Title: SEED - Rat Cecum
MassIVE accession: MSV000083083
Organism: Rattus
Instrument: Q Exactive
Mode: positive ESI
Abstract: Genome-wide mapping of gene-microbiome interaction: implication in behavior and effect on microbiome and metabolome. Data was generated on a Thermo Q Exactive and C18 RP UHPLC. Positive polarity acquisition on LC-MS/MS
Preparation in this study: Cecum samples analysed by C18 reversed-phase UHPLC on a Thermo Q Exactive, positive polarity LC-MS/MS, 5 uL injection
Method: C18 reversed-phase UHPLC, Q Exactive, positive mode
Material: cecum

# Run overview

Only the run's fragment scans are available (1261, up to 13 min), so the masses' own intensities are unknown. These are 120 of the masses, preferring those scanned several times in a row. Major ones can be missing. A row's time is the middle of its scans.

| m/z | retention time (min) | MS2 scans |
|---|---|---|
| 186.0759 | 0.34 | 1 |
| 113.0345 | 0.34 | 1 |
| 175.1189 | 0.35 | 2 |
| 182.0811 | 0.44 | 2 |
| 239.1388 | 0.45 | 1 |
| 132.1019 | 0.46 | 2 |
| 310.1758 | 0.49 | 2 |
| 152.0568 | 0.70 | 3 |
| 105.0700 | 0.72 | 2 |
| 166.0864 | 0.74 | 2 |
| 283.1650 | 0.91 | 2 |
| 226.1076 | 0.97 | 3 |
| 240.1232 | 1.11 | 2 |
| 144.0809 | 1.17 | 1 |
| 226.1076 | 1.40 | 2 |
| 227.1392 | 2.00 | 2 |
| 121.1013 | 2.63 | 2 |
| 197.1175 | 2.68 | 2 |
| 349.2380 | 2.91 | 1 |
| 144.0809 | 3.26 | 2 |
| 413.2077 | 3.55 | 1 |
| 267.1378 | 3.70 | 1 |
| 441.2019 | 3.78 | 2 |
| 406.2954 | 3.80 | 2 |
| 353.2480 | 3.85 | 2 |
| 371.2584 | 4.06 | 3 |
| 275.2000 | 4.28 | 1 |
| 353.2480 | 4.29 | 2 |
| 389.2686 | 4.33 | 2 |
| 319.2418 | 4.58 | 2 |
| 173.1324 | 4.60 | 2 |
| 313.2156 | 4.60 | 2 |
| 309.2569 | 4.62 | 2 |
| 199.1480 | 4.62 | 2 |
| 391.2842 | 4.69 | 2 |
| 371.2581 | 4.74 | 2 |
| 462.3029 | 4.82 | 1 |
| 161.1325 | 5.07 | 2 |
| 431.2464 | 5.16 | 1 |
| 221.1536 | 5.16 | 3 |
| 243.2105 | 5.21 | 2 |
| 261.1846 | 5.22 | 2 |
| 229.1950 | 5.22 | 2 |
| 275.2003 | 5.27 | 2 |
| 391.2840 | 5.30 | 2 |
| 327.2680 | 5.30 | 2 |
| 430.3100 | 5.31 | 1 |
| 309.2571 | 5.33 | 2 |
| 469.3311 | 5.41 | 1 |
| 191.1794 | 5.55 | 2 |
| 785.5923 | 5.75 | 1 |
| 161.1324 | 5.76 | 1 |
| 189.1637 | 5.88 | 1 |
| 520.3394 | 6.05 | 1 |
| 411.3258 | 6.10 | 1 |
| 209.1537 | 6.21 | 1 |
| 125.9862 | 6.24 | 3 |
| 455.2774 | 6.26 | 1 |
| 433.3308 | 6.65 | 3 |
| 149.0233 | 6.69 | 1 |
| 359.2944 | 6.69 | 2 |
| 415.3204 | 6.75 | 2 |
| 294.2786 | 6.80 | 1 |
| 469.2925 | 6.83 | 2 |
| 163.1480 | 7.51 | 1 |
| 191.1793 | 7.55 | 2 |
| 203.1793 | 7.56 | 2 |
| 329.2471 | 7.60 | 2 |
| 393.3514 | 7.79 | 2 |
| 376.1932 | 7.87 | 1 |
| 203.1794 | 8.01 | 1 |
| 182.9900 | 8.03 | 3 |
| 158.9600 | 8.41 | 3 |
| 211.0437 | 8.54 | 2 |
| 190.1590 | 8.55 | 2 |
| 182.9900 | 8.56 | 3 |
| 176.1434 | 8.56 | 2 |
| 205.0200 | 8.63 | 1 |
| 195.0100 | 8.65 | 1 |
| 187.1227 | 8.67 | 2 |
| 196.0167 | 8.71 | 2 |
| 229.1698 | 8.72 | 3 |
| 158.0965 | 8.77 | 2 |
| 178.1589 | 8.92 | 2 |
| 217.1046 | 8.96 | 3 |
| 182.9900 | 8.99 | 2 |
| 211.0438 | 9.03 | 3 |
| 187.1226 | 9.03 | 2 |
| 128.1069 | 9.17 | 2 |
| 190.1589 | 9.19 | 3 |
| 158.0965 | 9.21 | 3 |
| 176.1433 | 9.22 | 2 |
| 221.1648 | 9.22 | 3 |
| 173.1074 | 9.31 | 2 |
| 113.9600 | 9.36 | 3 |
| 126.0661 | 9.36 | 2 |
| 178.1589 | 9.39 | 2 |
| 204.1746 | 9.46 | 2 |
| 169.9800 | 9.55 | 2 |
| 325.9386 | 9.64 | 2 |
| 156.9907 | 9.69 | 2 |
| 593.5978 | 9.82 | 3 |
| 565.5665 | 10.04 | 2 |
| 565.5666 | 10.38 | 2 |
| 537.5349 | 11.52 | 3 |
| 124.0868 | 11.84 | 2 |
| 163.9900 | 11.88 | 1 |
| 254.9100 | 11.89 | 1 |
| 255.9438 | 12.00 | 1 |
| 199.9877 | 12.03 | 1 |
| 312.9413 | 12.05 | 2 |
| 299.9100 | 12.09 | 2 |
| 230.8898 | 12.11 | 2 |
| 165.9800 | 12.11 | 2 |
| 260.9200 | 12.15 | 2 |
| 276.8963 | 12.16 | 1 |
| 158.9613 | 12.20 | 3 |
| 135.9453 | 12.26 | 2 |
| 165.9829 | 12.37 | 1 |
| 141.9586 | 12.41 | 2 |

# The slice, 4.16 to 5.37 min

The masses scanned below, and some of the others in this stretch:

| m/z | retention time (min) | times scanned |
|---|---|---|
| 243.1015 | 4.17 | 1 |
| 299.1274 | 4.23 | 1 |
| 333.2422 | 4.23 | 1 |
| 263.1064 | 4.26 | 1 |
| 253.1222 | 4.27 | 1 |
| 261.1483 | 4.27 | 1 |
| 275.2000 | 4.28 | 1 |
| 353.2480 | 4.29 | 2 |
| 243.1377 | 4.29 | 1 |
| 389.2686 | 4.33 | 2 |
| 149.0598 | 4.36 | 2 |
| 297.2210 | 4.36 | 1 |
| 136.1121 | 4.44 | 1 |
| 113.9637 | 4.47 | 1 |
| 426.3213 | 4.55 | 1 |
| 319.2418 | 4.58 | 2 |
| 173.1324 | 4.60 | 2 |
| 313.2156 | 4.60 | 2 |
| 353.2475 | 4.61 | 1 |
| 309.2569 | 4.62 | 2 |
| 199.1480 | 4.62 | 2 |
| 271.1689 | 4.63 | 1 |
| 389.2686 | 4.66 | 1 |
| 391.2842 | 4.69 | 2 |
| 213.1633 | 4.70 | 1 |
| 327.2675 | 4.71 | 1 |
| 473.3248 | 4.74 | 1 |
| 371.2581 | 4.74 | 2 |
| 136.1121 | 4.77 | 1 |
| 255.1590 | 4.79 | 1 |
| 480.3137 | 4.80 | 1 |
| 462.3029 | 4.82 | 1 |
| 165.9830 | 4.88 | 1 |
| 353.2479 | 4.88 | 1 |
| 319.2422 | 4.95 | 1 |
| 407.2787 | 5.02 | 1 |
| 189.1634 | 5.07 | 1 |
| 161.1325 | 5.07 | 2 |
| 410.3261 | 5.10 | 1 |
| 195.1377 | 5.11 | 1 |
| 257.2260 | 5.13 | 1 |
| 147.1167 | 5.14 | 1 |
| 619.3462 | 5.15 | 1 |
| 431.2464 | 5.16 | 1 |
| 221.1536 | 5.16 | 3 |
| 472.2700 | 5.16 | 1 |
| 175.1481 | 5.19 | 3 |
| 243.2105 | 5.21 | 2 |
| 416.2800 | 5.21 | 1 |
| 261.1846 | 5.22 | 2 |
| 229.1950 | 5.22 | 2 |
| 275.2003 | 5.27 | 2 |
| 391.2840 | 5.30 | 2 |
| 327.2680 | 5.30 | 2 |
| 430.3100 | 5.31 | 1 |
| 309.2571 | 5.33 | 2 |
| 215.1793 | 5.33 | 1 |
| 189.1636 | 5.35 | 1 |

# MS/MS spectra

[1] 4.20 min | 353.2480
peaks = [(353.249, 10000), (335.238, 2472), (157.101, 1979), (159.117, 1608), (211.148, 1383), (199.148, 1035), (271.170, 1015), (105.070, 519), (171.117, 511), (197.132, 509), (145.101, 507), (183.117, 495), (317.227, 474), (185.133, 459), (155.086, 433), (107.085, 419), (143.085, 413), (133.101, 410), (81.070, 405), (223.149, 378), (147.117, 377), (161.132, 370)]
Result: Ion formula probably C24H33O2+. May be an in-source fragment.
Assigned peaks:
81.070: C6H9+
105.070: C8H9+
107.085: C8H11+
133.101: C10H13+
143.085: C11H11+
145.101: C11H13+
147.117: C11H15+
155.086: C12H11+
157.101: C12H13+
159.117: C12H15+
161.132: C12H17+
171.117: C13H15+
183.117: C14H15+
185.133: C14H17+
197.132: C15H17+
199.148: C15H19+
211.148: C16H19+
223.149: C17H19+
271.170: C18H23O2+ (loss of C6H10)
317.227: C24H29+ (loss of 2 H2O)
335.238: C24H31O+ (loss of H2O)
353.249: precursor

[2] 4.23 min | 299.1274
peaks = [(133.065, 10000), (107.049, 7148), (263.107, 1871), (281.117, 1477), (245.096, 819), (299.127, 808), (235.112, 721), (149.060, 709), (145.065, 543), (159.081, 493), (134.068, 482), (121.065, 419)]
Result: [M+H]+ of Enterolactone (C18H18O4); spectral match. O=C1OCC(Cc2cccc(O)c2)C1Cc1cccc(O)c1.
Assigned peaks:
107.049: C7H7O+ (*Cc1cccc(O)c1)
121.065: C8H9O+
133.065: C9H9O+
145.065: C10H9O+
149.060: C9H9O2+
159.081: C11H11O+
235.112: C17H15O+ (loss of CH2O2 + H2O)
245.096: C18H13O+ (loss of 3 H2O)
263.107: C18H15O2+ (loss of 2 H2O)
281.117: C18H17O3+ (loss of H2O)
299.127: precursor

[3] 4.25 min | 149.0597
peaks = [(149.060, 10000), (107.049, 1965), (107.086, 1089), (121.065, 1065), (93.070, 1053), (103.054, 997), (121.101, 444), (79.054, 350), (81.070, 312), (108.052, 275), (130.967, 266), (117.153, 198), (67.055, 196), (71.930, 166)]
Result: Ion formula C9H9O2+; adduct and structure open.
Assigned peaks:
67.055: C5H7+ (loss of C4H2O2)
79.054: C6H7+ (loss of C3H2O2)
93.070: C7H9+ (loss of C2O2)
103.054: C8H7+ (loss of CH2O2)
107.049: C7H7O+ (loss of C2H2O)
121.065: C8H9O+ (loss of CO)
149.060: precursor

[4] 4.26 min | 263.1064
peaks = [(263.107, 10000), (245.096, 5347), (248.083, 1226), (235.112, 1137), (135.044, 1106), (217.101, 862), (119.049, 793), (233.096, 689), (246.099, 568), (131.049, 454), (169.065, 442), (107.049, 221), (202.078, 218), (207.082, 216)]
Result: Comes out with scan 2, and the two masses fit one molecule, C18H18O4, as [M+H]+ there and [M+H-2H2O]+ here. So this ion is probably C18H15O2+.
Assigned peaks:
107.049: C7H7O+
119.049: C8H7O+
131.049: C9H7O+
135.044: C8H7O2+
169.065: C12H9O+ (loss of C6H6O)
217.101: C17H13+ (loss of CH2O2)
233.096: C17H13O+ (loss of CH2O)
235.112: C17H15O+ (loss of CO)
245.096: C18H13O+ (loss of H2O)
248.083: C17H12O2+•
263.107: precursor

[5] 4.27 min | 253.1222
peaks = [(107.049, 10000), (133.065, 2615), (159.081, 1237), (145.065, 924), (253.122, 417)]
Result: Ion formula C17H17O2+; adduct and structure open.
Possible structures for C17H16O2 [M+H]+ (probability):
0.05 2,2'-spirobi[1,3-dihydroindene]-5,5'-diol, Oc1ccc2c(c1)CC1(C2)Cc2ccc(O)cc2C1
0.04 1,5-bis(4-hydroxyphenyl)-1,4-pentadiene, Oc1ccc(C=CCC=Cc2ccc(O)cc2)cc1
0.03 Oc1ccc(CC2CC=Cc3cc(O)ccc32)cc1
0.88 none of these
Assigned peaks:
107.049: C7H7O+
133.065: C9H9O+
145.065: C10H9O+
159.081: C11H11O+ (loss of C6H6O)
253.122: precursor

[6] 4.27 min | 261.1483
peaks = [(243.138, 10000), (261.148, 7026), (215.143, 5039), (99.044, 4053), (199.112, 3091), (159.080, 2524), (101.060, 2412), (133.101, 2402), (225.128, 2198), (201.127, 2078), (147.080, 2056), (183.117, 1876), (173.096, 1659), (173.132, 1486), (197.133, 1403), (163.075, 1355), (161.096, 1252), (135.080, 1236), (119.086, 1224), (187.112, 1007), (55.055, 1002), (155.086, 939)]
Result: C16H21O3+; most likely C16H20O3 as [M+H]+. No structure assigned.
Possible structures (probability):
0.07 CC(O)C=CC1C=CC(=O)C1=CCCCCCC(=O)O as [M+H-H2O]+
0.05 CC=CCC1C=CC(=O)C1=CCC1CCCC(=O)O1 as [M+H]+
0.88 none of these
Assigned peaks:
55.055: C4H7+
99.044: C5H7O2+
101.060: C5H9O2+
119.086: C9H11+
133.101: C10H13+
135.080: C9H11O+
147.080: C10H11O+
155.086: C12H11+
159.080: C11H11O+
161.096: C11H13O+
163.075: C10H11O2+ (loss of C6H10O)
173.096: C12H13O+ (loss of C4H8O2)
173.132: C13H17+ (loss of C3H4O3)
183.117: C14H15+ (loss of C2H6O3)
187.112: C13H15O+ (loss of C3H6O2)
197.133: C15H17+ (loss of CH2O2 + H2O)
199.112: C14H15O+ (loss of C2H6O2)
201.127: C14H17O+ (loss of C2H4O2)
215.143: C15H19O+ (loss of CH2O2)
225.128: C16H17O+ (loss of 2 H2O)
243.138: C16H19O2+ (loss of H2O)
261.148: precursor

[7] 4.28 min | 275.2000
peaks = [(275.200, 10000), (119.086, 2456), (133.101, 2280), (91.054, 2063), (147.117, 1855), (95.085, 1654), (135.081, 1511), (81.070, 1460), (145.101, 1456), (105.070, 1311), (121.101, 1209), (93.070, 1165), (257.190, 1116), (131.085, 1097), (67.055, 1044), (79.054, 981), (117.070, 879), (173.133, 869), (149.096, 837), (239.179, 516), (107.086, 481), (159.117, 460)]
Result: Ion formula C18H27O2+; adduct and structure open. Class: Fatty Acyls.
Assigned peaks:
67.055: C5H7+
79.054: C6H7+
81.070: C6H9+
91.054: C7H7+
93.070: C7H9+
95.085: C7H11+
105.070: C8H9+
107.086: C8H11+
117.070: C9H9+
119.086: C9H11+
121.101: C9H13+
131.085: C10H11+
133.101: C10H13+
135.081: C9H11O+
145.101: C11H13+
147.117: C11H15+
149.096: C10H13O+
159.117: C12H15+
173.133: C13H17+
239.179: C18H23+ (loss of 2 H2O)
257.190: C18H25O+ (loss of H2O)
275.200: precursor

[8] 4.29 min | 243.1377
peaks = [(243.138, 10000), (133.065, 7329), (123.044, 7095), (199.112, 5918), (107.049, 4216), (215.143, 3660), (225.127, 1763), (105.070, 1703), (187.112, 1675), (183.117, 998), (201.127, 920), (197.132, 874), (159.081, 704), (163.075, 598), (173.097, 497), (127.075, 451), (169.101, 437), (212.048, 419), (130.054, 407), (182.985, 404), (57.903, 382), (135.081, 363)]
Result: Elutes with scan 6, and together they fit one molecule, C16H20O3, as [M+H]+ there and [M+H-H2O]+ here. The ion is then C16H19O2+.
Assigned peaks:
105.070: C8H9+
107.049: C7H7O+
123.044: C7H7O2+
127.075: C7H11O2+
133.065: C9H9O+
135.081: C9H11O+
159.081: C11H11O+ (loss of C5H8O)
163.075: C10H11O2+ (loss of C6H8)
169.101: C13H13+ (loss of C3H6O2)
173.097: C12H13O+ (loss of C4H6O)
183.117: C14H15+ (loss of C2H4O2)
187.112: C13H15O+ (loss of C3H4O)
197.132: C15H17+ (loss of CH2O2)
199.112: C14H15O+ (loss of C2H4O)
201.127: C14H17O+ (loss of C2H2O)
215.143: C15H19O+ (loss of CO)
225.127: C16H17O+ (loss of H2O)
243.138: precursor

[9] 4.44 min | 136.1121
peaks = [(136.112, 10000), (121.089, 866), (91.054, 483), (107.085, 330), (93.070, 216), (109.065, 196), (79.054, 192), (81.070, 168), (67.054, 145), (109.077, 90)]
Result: Ion formula C9H14N+; adduct and structure open.
Assigned peaks:
67.054: C5H7+ (loss of C4H7N)
79.054: C6H7+ (loss of C3H7N)
81.070: C6H9+ (loss of C3H5N)
91.054: C7H7+ (loss of C2H7N)
93.070: C7H9+ (loss of C2H5N)
107.085: C8H11+ (loss of CH3N)
121.089: C8H11N+•
136.112: precursor

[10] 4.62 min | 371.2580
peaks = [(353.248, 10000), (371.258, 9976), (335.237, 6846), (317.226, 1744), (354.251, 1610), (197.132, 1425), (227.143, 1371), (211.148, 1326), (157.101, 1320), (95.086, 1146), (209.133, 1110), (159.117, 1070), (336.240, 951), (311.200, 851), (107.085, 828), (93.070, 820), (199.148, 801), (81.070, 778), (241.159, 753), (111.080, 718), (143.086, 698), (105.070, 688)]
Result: Ion formula C24H35O3+; adduct and structure open. Class: Steroids and steroid derivatives.
Assigned peaks:
81.070: C6H9+
93.070: C7H9+
95.086: C7H11+
105.070: C8H9+
107.085: C8H11+
111.080: C7H11O+
143.086: C11H11+
157.101: C12H13+
159.117: C12H15+
197.132: C15H17+
199.148: C15H19+
209.133: C16H17+
211.148: C16H19+
227.143: C16H19O+
241.159: C17H21O+
311.200: C21H27O2+ (loss of C3H8O)
317.226: C24H29+ (loss of 3 H2O)
335.237: C24H31O+ (loss of 2 H2O)
353.248: C24H33O2+ (loss of H2O)
371.258: precursor

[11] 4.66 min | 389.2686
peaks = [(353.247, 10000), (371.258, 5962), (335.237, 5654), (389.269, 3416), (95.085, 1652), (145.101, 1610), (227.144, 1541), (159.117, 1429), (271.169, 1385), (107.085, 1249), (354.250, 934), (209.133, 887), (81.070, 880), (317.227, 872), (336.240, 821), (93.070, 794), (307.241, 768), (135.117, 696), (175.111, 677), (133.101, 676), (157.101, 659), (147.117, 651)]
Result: Ion formula C24H37O4+; adduct and structure open. Class: Steroids and steroid derivatives.
Assigned peaks:
81.070: C6H9+
93.070: C7H9+
95.085: C7H11+
107.085: C8H11+
133.101: C10H13+
135.117: C10H15+
145.101: C11H13+
147.117: C11H15+
157.101: C12H13+
159.117: C12H15+
175.111: C12H15O+
209.133: C16H17+
227.144: C16H19O+
271.169: C18H23O2+
317.227: C24H29+
335.237: C24H31O+ (loss of 3 H2O)
353.247: C24H33O2+ (loss of 2 H2O)
371.258: C24H35O3+ (loss of H2O)
389.269: precursor

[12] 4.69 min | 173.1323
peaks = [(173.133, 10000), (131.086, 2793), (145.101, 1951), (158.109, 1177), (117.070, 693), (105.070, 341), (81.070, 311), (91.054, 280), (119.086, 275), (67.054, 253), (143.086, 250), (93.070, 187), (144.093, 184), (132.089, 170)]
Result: Ion formula C13H17+; adduct and structure open.
Assigned peaks:
67.054: C5H7+
81.070: C6H9+ (loss of C7H8)
91.054: C7H7+ (loss of C6H10)
93.070: C7H9+ (loss of C6H8)
105.070: C8H9+ (loss of C5H8)
117.070: C9H9+ (loss of C4H8)
119.086: C9H11+ (loss of C4H6)
131.086: C10H11+ (loss of C3H6)
143.086: C11H11+ (loss of C2H6)
145.101: C11H13+ (loss of C2H4)
158.109: C12H14+•
173.133: precursor

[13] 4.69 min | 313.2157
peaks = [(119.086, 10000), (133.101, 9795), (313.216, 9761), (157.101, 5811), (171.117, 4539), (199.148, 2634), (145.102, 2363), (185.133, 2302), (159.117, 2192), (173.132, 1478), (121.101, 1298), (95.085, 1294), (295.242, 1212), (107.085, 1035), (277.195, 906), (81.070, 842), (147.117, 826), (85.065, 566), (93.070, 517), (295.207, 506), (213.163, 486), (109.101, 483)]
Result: Ion formula probably C21H29O2+.
Assigned peaks:
81.070: C6H9+
85.065: C5H9O+
93.070: C7H9+
95.085: C7H11+
107.085: C8H11+
109.101: C8H13+
119.086: C9H11+
121.101: C9H13+
133.101: C10H13+
145.102: C11H13+
147.117: C11H15+
157.101: C12H13+
159.117: C12H15+
171.117: C13H15+
173.132: C13H17+
185.133: C14H17+
199.148: C15H19+
213.163: C16H21+
277.195: C21H25+ (loss of 2 H2O)
313.216: precursor

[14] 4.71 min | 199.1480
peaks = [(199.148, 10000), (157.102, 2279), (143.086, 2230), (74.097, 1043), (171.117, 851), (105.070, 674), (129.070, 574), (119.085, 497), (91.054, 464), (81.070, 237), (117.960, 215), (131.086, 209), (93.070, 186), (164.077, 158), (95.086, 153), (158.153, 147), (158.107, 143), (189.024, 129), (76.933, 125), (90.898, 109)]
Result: Ion formula C15H19+; adduct and structure open.
Assigned peaks:
81.070: C6H9+
91.054: C7H7+
93.070: C7H9+
95.086: C7H11+
105.070: C8H9+ (loss of C7H10)
119.085: C9H11+ (loss of C6H8)
129.070: C10H9+ (loss of C5H10)
131.086: C10H11+ (loss of C5H8)
143.086: C11H11+ (loss of C4H8)
157.102: C12H13+ (loss of C3H6)
171.117: C13H15+ (loss of C2H4)
199.148: precursor

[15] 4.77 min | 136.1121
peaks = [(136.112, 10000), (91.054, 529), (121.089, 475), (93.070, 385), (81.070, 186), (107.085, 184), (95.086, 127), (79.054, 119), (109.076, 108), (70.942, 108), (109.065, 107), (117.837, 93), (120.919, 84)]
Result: Ion formula C9H14N+; adduct and structure open.
Assigned peaks:
79.054: C6H7+ (loss of C3H7N)
81.070: C6H9+ (loss of C3H5N)
91.054: C7H7+ (loss of C2H7N)
93.070: C7H9+ (loss of C2H5N)
95.086: C7H11+ (loss of C2H3N)
107.085: C8H11+ (loss of CH3N)
121.089: C8H11N+•
136.112: precursor

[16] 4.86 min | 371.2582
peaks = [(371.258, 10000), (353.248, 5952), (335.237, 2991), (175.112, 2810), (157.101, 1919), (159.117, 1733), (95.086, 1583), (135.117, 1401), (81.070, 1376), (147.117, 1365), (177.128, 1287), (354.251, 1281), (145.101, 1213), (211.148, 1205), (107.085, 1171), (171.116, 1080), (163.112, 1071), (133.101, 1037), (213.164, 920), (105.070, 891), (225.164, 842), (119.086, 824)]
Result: Ion formula C24H35O3+; adduct and structure open. Class: Steroids and steroid derivatives.
Assigned peaks:
81.070: C6H9+
95.086: C7H11+
105.070: C8H9+
107.085: C8H11+
119.086: C9H11+
133.101: C10H13+
135.117: C10H15+
145.101: C11H13+
147.117: C11H15+
157.101: C12H13+
159.117: C12H15+
163.112: C11H15O+
171.116: C13H15+
175.112: C12H15O+
177.128: C12H17O+
211.148: C16H19+
213.164: C16H21+
225.164: C17H21+
335.237: C24H31O+ (loss of 2 H2O)
353.248: C24H33O2+ (loss of H2O)
371.258: precursor

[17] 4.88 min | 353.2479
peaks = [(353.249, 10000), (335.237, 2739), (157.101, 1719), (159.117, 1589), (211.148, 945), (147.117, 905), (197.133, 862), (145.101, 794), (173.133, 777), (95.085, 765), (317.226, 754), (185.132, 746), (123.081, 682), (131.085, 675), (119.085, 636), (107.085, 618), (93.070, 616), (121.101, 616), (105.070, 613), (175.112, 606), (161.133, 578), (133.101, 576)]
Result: Ion formula C24H33O2+; adduct and structure open. Class: Steroids and steroid derivatives.
Assigned peaks:
93.070: C7H9+
95.085: C7H11+
105.070: C8H9+
107.085: C8H11+
119.085: C9H11+
121.101: C9H13+
123.081: C8H11O+
131.085: C10H11+
133.101: C10H13+
145.101: C11H13+
147.117: C11H15+
157.101: C12H13+
159.117: C12H15+
161.133: C12H17+
173.133: C13H17+
175.112: C12H15O+
185.132: C14H17+
197.133: C15H17+
211.148: C16H19+
317.226: C24H29+ (loss of 2 H2O)
335.237: C24H31O+ (loss of H2O)
353.249: precursor

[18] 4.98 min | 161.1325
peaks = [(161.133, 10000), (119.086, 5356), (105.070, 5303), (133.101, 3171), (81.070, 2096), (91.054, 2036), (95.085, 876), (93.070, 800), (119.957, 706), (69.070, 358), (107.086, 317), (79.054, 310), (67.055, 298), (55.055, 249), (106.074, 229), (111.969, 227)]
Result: Ion formula C12H17+; adduct and structure open.
Assigned peaks:
55.055: C4H7+
67.055: C5H7+ (loss of C7H10)
69.070: C5H9+ (loss of C7H8)
79.054: C6H7+ (loss of C6H10)
81.070: C6H9+ (loss of C6H8)
91.054: C7H7+ (loss of C5H10)
93.070: C7H9+ (loss of C5H8)
95.085: C7H11+ (loss of C5H6)
105.070: C8H9+ (loss of C4H8)
107.086: C8H11+ (loss of C4H6)
119.086: C9H11+ (loss of C3H6)
133.101: C10H13+ (loss of C2H4)
161.133: precursor

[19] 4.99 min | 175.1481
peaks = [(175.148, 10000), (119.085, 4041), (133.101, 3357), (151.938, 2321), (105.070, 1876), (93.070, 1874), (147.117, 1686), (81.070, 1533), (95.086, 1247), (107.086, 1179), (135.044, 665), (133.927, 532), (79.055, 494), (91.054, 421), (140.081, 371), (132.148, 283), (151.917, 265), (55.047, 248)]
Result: Ion formula C13H19+; adduct and structure open.
Assigned peaks:
79.055: C6H7+ (loss of C7H12)
81.070: C6H9+ (loss of C7H10)
91.054: C7H7+ (loss of C6H12)
93.070: C7H9+ (loss of C6H10)
95.086: C7H11+ (loss of C6H8)
105.070: C8H9+ (loss of C5H10)
107.086: C8H11+ (loss of C5H8)
119.085: C9H11+ (loss of C4H8)
133.101: C10H13+ (loss of C3H6)
147.117: C11H15+ (loss of C2H4)
175.148: precursor

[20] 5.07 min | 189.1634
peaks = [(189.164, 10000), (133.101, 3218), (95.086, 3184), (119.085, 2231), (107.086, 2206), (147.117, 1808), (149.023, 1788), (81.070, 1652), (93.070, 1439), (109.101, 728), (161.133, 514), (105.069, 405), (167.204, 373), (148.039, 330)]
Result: Ion formula C14H21+; adduct and structure open.
Assigned peaks:
81.070: C6H9+
93.070: C7H9+ (loss of C7H12)
95.086: C7H11+ (loss of C7H10)
105.069: C8H9+ (loss of C6H12)
107.086: C8H11+ (loss of C6H10)
109.101: C8H13+ (loss of C6H8)
119.085: C9H11+ (loss of C5H10)
133.101: C10H13+ (loss of C4H8)
147.117: C11H15+ (loss of C3H6)
161.133: C12H17+ (loss of C2H4)
189.164: precursor

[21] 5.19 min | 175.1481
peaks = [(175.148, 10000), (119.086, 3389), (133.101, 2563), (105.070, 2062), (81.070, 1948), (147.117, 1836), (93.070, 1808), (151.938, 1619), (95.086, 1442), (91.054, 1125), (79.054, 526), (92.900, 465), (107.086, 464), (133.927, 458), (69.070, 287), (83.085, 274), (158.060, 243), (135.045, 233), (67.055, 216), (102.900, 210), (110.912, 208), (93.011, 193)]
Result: Ion formula C13H19+; adduct and structure open.
Possible structures for C13H20O [M+H-H2O]+ (probability):
0.12 2,5,5-trimethyl-1,3,6,7-tetrahydronaphthalen-2-ol, CC1(O)CC=C2C(=CCCC2(C)C)C1
0.03 CC1=CC2=CC(O)CC(C)(C)C2CC1 (in silico)
0.85 none of these
Assigned peaks:
67.055: C5H7+
69.070: C5H9+
79.054: C6H7+ (loss of C7H12)
81.070: C6H9+ (loss of C7H10)
83.085: C6H11+ (loss of C7H8)
91.054: C7H7+ (loss of C6H12)
93.070: C7H9+ (loss of C6H10)
95.086: C7H11+ (loss of C6H8)
105.070: C8H9+ (loss of C5H10)
107.086: C8H11+ (loss of C5H8)
119.086: C9H11+ (loss of C4H8)
133.101: C10H13+ (loss of C3H6)
147.117: C11H15+ (loss of C2H4)
175.148: precursor

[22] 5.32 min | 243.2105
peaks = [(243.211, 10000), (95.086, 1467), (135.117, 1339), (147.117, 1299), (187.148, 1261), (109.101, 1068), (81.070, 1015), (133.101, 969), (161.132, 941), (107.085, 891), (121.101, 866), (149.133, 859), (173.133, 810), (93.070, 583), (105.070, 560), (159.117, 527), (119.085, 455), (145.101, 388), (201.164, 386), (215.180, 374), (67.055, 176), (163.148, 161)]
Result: Ion formula C18H27+; adduct and structure open.
Assigned peaks:
67.055: C5H7+
81.070: C6H9+
93.070: C7H9+
95.086: C7H11+
105.070: C8H9+
107.085: C8H11+
109.101: C8H13+
119.085: C9H11+
121.101: C9H13+
133.101: C10H13+
135.117: C10H15+
145.101: C11H13+ (loss of C7H14)
147.117: C11H15+ (loss of C7H12)
149.133: C11H17+ (loss of C7H10)
159.117: C12H15+ (loss of C6H12)
161.132: C12H17+ (loss of C6H10)
163.148: C12H19+ (loss of C6H8)
173.133: C13H17+ (loss of C5H10)
187.148: C14H19+ (loss of C4H8)
201.164: C15H21+ (loss of C3H6)
215.180: C16H23+ (loss of C2H4)
243.211: precursor

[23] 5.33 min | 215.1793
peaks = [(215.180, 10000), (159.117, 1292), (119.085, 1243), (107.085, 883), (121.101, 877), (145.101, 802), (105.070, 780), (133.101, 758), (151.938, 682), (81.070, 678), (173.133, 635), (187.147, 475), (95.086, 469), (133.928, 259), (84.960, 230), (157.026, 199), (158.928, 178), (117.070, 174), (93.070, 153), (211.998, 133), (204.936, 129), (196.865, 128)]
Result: Ion formula C16H23+; adduct and structure open.
Assigned peaks:
81.070: C6H9+
93.070: C7H9+
95.086: C7H11+
105.070: C8H9+
107.085: C8H11+
117.070: C9H9+ (loss of C7H14)
119.085: C9H11+ (loss of C7H12)
121.101: C9H13+ (loss of C7H10)
133.101: C10H13+ (loss of C6H10)
145.101: C11H13+ (loss of C5H10)
159.117: C12H15+ (loss of C4H8)
173.133: C13H17+ (loss of C3H6)
187.147: C14H19+ (loss of C2H4)
215.180: precursor

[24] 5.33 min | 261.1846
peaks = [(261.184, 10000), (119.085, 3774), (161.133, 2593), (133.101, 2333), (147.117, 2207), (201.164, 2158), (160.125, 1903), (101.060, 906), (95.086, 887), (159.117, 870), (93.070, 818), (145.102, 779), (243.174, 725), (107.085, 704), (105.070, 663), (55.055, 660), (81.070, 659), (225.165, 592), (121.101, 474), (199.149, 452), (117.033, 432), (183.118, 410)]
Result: Ion formula C17H25O2+; adduct and structure open.
Assigned peaks:
55.055: C4H7+
81.070: C6H9+
93.070: C7H9+
95.086: C7H11+
101.060: C5H9O2+
105.070: C8H9+
107.085: C8H11+
117.033: C8H5O+
119.085: C9H11+
121.101: C9H13+
133.101: C10H13+
145.102: C11H13+
147.117: C11H15+
159.117: C12H15+
160.125: C12H16+•
161.133: C12H17+
199.149: C15H19+ (loss of C2H6O2)
201.164: C15H21+ (loss of C2H4O2)
225.165: C17H21+ (loss of 2 H2O)
243.174: C17H23O+ (loss of H2O)
261.184: precursor

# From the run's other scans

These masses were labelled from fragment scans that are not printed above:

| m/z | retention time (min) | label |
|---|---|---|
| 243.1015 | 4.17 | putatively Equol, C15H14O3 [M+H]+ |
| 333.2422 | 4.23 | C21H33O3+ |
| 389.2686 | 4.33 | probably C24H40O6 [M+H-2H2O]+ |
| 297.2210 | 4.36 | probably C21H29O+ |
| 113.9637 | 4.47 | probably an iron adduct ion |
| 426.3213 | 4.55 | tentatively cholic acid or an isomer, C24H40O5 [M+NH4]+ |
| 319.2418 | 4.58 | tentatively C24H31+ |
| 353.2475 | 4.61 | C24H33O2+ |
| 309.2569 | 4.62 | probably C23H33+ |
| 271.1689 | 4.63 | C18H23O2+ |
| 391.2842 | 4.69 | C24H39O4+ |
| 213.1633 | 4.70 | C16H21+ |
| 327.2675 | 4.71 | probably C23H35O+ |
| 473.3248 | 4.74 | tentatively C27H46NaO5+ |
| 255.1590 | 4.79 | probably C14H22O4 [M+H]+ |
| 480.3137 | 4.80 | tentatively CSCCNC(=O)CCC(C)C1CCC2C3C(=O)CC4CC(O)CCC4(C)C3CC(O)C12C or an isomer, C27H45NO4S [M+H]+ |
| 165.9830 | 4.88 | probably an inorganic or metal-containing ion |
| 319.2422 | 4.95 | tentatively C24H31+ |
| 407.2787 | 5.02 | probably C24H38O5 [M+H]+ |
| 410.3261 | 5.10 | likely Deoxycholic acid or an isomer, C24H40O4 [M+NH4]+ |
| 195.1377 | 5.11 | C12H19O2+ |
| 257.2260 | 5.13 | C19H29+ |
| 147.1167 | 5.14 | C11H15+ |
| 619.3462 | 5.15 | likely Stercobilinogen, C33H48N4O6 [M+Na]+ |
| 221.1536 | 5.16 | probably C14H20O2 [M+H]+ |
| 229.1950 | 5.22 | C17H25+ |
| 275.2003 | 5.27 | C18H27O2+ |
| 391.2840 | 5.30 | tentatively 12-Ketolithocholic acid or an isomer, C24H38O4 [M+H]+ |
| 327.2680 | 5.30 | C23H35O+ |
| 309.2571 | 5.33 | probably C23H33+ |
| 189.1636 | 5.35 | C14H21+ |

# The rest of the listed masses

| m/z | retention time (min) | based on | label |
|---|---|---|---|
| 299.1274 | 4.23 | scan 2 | putatively Enterolactone, C18H18O4 [M+H]+ |
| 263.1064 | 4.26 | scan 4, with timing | probably [M+H-2H2O]+ of the molecule that gives 299.1274 (putatively Enterolactone) |
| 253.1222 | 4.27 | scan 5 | C17H17O2+ |
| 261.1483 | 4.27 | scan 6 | probably C16H20O3 [M+H]+ |
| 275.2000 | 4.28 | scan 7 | C18H27O2+ |
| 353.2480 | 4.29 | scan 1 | tentatively C24H33O2+ |
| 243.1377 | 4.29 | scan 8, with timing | probably [M+H-H2O]+ of the molecule that gives 261.1483 (C16H20O3) |
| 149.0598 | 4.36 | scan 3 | C9H9O2+ |
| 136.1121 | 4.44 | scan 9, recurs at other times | C9H14N+ (perhaps background, or a peak's tail) |
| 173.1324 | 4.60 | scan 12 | C13H17+ |
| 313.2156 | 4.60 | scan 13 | tentatively C21H29O2+ |
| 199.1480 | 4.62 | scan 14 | C15H19+ |
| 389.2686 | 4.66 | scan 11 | C24H37O4+ |
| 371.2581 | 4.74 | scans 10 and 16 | C24H35O3+ |
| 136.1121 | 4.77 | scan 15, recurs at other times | C9H14N+ (perhaps background, or a peak's tail) |
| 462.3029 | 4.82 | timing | probably [M+H-H2O]+ of the molecule that gives 480.3137 (C27H45NO4S) |
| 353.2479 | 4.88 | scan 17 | C24H33O2+ |
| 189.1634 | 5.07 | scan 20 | C14H21+ |
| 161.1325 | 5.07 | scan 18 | C12H17+ |
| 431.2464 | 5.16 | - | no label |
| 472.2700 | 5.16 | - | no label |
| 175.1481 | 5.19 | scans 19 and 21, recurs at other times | C13H19+ (perhaps background, or a peak's tail) |
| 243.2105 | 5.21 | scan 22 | C18H27+ |
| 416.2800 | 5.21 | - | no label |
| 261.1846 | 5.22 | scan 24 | C17H25O2+ |
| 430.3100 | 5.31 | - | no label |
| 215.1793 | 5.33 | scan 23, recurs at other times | C16H23+ (perhaps background, or a peak's tail) |

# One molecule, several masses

- At 4.23 min, 2 masses probably come from one molecule, putatively Enterolactone (C18H18O4): 299.1274 [M+H]+ and 263.1064 [M+H-2H2O]+.
- At 4.27 min, 2 masses probably come from one molecule, C16H20O3: 261.1483 [M+H]+ and 243.1377 [M+H-H2O]+.
- At 4.80 min, 2 masses probably come from one molecule, tentatively CSCCNC(=O)CCC(C)C1CCC2C3C(=O)CC4CC(O)CCC4(C)C3CC(O)C12C or an isomer (C27H45NO4S): 480.3137 [M+H]+ and 462.3029 [M+H-H2O]+.